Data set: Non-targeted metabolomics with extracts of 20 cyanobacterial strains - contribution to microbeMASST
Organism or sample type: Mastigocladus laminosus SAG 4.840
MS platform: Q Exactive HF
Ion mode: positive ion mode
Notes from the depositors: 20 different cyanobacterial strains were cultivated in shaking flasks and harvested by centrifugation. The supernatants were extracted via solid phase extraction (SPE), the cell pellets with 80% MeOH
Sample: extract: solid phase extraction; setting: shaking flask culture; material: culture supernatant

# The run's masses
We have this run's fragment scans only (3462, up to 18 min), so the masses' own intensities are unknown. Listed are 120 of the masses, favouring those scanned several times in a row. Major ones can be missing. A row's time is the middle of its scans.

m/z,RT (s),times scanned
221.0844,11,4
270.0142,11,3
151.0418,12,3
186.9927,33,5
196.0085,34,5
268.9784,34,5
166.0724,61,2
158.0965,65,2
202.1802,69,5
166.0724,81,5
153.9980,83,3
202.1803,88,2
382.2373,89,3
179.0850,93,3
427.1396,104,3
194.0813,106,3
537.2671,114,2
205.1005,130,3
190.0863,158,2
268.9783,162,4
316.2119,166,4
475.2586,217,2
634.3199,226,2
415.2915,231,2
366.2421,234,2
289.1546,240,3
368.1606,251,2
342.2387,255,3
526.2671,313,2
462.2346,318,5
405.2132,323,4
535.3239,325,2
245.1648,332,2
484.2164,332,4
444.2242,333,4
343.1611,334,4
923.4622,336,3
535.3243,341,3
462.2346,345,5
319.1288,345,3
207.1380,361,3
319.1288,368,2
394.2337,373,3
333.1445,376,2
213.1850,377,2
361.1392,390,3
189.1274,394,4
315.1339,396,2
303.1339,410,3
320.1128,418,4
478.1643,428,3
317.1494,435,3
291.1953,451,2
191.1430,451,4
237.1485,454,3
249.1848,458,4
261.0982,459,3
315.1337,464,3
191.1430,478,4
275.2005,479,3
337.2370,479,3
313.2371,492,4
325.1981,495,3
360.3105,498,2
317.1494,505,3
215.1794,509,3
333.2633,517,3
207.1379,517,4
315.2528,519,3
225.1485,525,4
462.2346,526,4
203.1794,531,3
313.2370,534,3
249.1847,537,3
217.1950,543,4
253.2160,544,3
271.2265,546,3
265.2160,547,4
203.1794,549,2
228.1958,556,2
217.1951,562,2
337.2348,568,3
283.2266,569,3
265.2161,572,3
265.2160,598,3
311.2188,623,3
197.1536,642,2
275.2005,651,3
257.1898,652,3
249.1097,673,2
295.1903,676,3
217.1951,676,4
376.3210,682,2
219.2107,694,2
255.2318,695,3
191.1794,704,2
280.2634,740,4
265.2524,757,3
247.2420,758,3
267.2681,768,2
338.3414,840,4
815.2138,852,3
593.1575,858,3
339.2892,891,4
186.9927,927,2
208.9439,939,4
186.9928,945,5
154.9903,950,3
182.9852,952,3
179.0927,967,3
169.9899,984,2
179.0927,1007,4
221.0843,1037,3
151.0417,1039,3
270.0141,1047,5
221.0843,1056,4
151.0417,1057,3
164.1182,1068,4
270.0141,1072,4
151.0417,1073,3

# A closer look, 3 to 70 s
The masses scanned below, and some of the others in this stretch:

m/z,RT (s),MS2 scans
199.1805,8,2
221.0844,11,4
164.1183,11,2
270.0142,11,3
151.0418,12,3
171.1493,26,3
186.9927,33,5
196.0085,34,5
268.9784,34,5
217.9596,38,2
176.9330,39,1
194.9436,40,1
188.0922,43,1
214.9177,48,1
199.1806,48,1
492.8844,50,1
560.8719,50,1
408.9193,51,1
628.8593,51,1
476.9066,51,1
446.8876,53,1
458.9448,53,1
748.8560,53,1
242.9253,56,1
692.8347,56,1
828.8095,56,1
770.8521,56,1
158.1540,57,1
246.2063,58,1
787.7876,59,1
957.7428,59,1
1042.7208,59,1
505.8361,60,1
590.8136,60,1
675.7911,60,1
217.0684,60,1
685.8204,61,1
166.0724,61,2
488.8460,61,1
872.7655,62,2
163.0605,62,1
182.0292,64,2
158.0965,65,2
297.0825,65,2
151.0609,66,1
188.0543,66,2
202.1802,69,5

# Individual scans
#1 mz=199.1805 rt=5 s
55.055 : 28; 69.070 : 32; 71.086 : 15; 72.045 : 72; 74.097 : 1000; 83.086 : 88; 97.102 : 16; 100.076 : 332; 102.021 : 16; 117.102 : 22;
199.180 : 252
C11H23N2O+; most likely C11H22N2O as [M+H]+. No structure assigned.
Peak assignments: 72.045 C3H6NO+; 74.097 C4H12N+; 83.086 C6H11+; 100.076 C5H10NO+; 199.180 C11H23N2O+ (precursor)
Structure candidates for C11H22N2O [M+H]+, most likely first: 3-cyclohexyl-1,1-diethylurea, CCN(CC)C(=O)NC1CCCCC1, p=20%; other, p=80%

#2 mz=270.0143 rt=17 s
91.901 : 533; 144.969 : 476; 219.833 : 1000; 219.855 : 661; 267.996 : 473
Likely inorganic or metal-containing ion.

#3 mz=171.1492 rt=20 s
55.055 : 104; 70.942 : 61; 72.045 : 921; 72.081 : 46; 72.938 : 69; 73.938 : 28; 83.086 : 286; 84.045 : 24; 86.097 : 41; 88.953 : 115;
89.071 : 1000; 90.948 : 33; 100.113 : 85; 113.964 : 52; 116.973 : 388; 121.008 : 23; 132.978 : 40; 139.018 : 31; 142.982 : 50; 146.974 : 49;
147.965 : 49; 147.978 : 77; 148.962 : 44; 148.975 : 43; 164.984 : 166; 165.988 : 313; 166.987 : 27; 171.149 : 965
C9H19N2O+; most likely C9H18N2O as [M+H]+. No structure assigned.
Peak assignments: 55.055 C4H7+; 72.045 C3H6NO+; 72.081 C4H10N+; 83.086 C6H11+; 86.097 C5H12N+; 89.071 C3H9N2O+; 100.113 C6H14N+; 171.149 C9H19N2O+ (precursor)
Structure candidates for C9H18N2O [M+H]+, most likely first: 3-Cyclohexyl-1,1-dimethylurea, CN(C)C(=O)NC1CCCCC1, p=28%; other, p=72%

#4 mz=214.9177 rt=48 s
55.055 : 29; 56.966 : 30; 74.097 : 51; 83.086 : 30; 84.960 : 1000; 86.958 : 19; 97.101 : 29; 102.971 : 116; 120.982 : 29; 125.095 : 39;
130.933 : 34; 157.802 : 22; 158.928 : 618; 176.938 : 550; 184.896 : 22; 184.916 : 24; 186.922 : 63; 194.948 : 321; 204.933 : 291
Likely inorganic or metal-containing ion.

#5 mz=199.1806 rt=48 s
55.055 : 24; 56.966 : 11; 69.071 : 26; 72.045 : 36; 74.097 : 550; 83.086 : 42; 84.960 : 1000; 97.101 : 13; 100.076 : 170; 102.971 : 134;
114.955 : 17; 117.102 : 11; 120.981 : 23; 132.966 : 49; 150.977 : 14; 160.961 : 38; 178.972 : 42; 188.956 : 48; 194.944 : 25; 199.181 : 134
C11H23N2O+; most likely C11H22N2O as [M+H]+. No structure assigned. Some main peaks are unassigned, so the spectrum may be mixed.

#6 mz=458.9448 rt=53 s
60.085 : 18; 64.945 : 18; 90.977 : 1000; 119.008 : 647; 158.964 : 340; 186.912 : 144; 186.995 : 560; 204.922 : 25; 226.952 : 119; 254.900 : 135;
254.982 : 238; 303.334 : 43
Likely inorganic or metal-containing ion.

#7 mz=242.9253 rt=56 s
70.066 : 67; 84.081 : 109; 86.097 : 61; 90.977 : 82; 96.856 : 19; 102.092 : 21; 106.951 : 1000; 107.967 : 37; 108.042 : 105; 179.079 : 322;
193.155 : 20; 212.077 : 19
Likely inorganic or metal-containing ion.

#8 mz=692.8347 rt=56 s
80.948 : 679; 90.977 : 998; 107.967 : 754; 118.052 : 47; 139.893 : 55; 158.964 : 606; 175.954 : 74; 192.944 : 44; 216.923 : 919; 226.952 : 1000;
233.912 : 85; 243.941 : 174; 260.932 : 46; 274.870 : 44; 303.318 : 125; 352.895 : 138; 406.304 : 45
Likely inorganic or metal-containing ion.

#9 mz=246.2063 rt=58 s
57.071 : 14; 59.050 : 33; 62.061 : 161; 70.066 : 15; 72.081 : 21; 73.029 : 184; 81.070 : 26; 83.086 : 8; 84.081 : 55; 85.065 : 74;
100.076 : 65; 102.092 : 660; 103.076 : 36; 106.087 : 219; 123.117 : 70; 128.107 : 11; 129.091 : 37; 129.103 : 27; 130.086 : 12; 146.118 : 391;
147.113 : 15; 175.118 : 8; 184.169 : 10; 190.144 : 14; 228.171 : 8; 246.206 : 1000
C13H28NO3+; most likely C13H27NO3 as [M+H]+. No structure assigned.
Peak assignments: 59.050 C3H7O+; 62.061 C2H8NO+; 73.029 C3H5O2+; 84.081 C5H10N+; 85.065 C5H9O+; 100.076 C5H10NO+; 102.092 C5H12NO+; 103.076 C5H11O2+; 106.087 C4H12NO2+; 123.117 C9H15+; 129.091 C7H13O2+; 146.118 C7H16NO2+; 246.206 C13H28NO3+ (precursor)
Structure candidates for C13H27NO3 [M+H]+, most likely first: CC1(C)CC(O)CC(C)(C)N1CCOCCO (in silico), p=18%; CC1(C)CC(OCCO)CC(C)(C)N1CCO, p=5%; CC(C)(O)CON1C(C)(C)CC(O)CC1(C)C, p=3%; other, p=74%

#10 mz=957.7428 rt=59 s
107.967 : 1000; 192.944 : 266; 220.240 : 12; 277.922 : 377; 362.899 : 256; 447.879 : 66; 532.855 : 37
Probably not a sample metabolite as such: salt cluster ion, N11O33Na12+.

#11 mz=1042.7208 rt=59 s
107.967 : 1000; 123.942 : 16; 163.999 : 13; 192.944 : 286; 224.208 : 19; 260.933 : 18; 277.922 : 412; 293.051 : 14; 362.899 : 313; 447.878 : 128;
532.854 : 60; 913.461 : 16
Probably not a sample metabolite as such: salt cluster ion, N12O36Na13+.

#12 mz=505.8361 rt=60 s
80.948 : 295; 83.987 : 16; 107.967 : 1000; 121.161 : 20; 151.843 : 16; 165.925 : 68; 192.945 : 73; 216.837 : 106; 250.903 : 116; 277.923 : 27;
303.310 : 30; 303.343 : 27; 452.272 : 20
Likely inorganic or metal-containing ion.

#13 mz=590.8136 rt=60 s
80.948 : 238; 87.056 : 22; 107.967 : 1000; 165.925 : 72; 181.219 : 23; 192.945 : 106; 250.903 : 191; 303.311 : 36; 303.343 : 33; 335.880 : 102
Likely inorganic or metal-containing ion.

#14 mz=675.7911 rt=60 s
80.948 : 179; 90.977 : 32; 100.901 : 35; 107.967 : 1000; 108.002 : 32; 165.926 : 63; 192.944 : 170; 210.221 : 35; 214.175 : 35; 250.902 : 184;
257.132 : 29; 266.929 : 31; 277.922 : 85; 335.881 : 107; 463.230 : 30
Likely inorganic or metal-containing ion.

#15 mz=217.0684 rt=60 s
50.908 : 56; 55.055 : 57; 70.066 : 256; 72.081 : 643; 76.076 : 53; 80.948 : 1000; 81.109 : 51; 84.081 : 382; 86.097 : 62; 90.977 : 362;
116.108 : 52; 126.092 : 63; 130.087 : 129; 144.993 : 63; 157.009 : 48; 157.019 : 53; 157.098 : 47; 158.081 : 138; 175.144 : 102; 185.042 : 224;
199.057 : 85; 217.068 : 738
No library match. Formula: undetermined. Neutral losses: CH4O to 185.042. Fragments with one fitting formula: 70.066 C4H8N+.

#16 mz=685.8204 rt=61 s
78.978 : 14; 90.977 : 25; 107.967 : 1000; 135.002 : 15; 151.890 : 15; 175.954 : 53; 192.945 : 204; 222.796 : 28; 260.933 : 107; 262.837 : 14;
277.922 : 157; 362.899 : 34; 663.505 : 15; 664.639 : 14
Likely inorganic or metal-containing ion.

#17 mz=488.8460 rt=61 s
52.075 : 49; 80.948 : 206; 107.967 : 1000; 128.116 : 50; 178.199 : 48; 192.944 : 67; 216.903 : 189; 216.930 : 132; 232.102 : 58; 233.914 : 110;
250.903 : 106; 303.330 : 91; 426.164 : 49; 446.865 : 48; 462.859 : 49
Likely inorganic or metal-containing ion.

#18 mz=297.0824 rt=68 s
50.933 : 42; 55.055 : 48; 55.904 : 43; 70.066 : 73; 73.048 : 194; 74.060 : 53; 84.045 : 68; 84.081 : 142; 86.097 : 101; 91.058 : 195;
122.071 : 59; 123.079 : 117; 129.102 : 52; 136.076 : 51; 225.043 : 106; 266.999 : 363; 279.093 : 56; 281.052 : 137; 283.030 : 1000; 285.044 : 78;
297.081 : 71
Probably not a sample metabolite as such: iron adduct ion, FeC10H25O4S+.

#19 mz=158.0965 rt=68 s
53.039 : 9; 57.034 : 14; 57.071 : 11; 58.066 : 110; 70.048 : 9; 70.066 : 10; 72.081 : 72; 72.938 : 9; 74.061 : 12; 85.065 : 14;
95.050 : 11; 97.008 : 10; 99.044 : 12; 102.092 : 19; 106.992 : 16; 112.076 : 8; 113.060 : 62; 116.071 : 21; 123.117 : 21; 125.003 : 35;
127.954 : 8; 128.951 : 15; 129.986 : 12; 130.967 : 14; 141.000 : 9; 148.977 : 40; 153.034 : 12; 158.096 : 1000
Best ion formula, uncertain: C11H12N+. A better scan would help confirm this.

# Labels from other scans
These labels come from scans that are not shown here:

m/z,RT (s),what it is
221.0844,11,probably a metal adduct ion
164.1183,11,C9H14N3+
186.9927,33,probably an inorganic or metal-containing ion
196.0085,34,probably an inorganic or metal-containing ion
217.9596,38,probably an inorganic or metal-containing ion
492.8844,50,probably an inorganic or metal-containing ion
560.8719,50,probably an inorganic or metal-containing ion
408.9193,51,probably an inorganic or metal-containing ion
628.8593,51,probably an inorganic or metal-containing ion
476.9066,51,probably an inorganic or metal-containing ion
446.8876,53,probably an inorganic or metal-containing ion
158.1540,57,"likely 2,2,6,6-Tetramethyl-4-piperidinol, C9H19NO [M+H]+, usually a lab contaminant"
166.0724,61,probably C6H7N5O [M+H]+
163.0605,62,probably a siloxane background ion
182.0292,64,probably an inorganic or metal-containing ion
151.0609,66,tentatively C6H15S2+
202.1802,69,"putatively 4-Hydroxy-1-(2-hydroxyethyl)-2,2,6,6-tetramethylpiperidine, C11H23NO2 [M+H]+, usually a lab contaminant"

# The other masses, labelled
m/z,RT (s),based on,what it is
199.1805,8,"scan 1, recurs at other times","probably C11H22N2O [M+H]+ (perhaps background, or a peak's tail)"
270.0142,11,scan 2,probably an inorganic or metal-containing ion
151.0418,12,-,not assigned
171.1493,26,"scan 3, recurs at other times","probably C9H18N2O [M+H]+ (perhaps background, or a peak's tail)"
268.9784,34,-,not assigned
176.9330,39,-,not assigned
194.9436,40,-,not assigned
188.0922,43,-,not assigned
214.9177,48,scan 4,probably an inorganic or metal-containing ion
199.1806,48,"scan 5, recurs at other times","probably C11H22N2O [M+H]+ (the spectrum may be mixed) (perhaps background, or a peak's tail)"
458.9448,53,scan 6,probably an inorganic or metal-containing ion
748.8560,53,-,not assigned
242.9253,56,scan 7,probably an inorganic or metal-containing ion
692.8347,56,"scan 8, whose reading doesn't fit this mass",not assigned
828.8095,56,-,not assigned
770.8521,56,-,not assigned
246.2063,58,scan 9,probably C13H27NO3 [M+H]+
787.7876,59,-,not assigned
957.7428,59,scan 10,probably a salt cluster ion
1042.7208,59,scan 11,probably a salt cluster ion
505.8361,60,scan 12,probably an inorganic or metal-containing ion
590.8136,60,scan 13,probably an inorganic or metal-containing ion
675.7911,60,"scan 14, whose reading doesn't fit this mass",not assigned
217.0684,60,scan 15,not assigned
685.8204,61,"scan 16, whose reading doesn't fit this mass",not assigned
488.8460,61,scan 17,probably an inorganic or metal-containing ion
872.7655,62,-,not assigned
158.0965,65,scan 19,tentatively C11H12N+
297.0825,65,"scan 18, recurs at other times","probably an iron adduct ion (perhaps background, or a peak's tail)"
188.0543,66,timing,probably [M+Na]+ of the molecule that gives 166.0724 (C6H7N5O)

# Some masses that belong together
- At 61 s, 2 masses probably come from one molecule, C6H7N5O: 166.0724 [M+H]+ and 188.0543 [M+Na]+.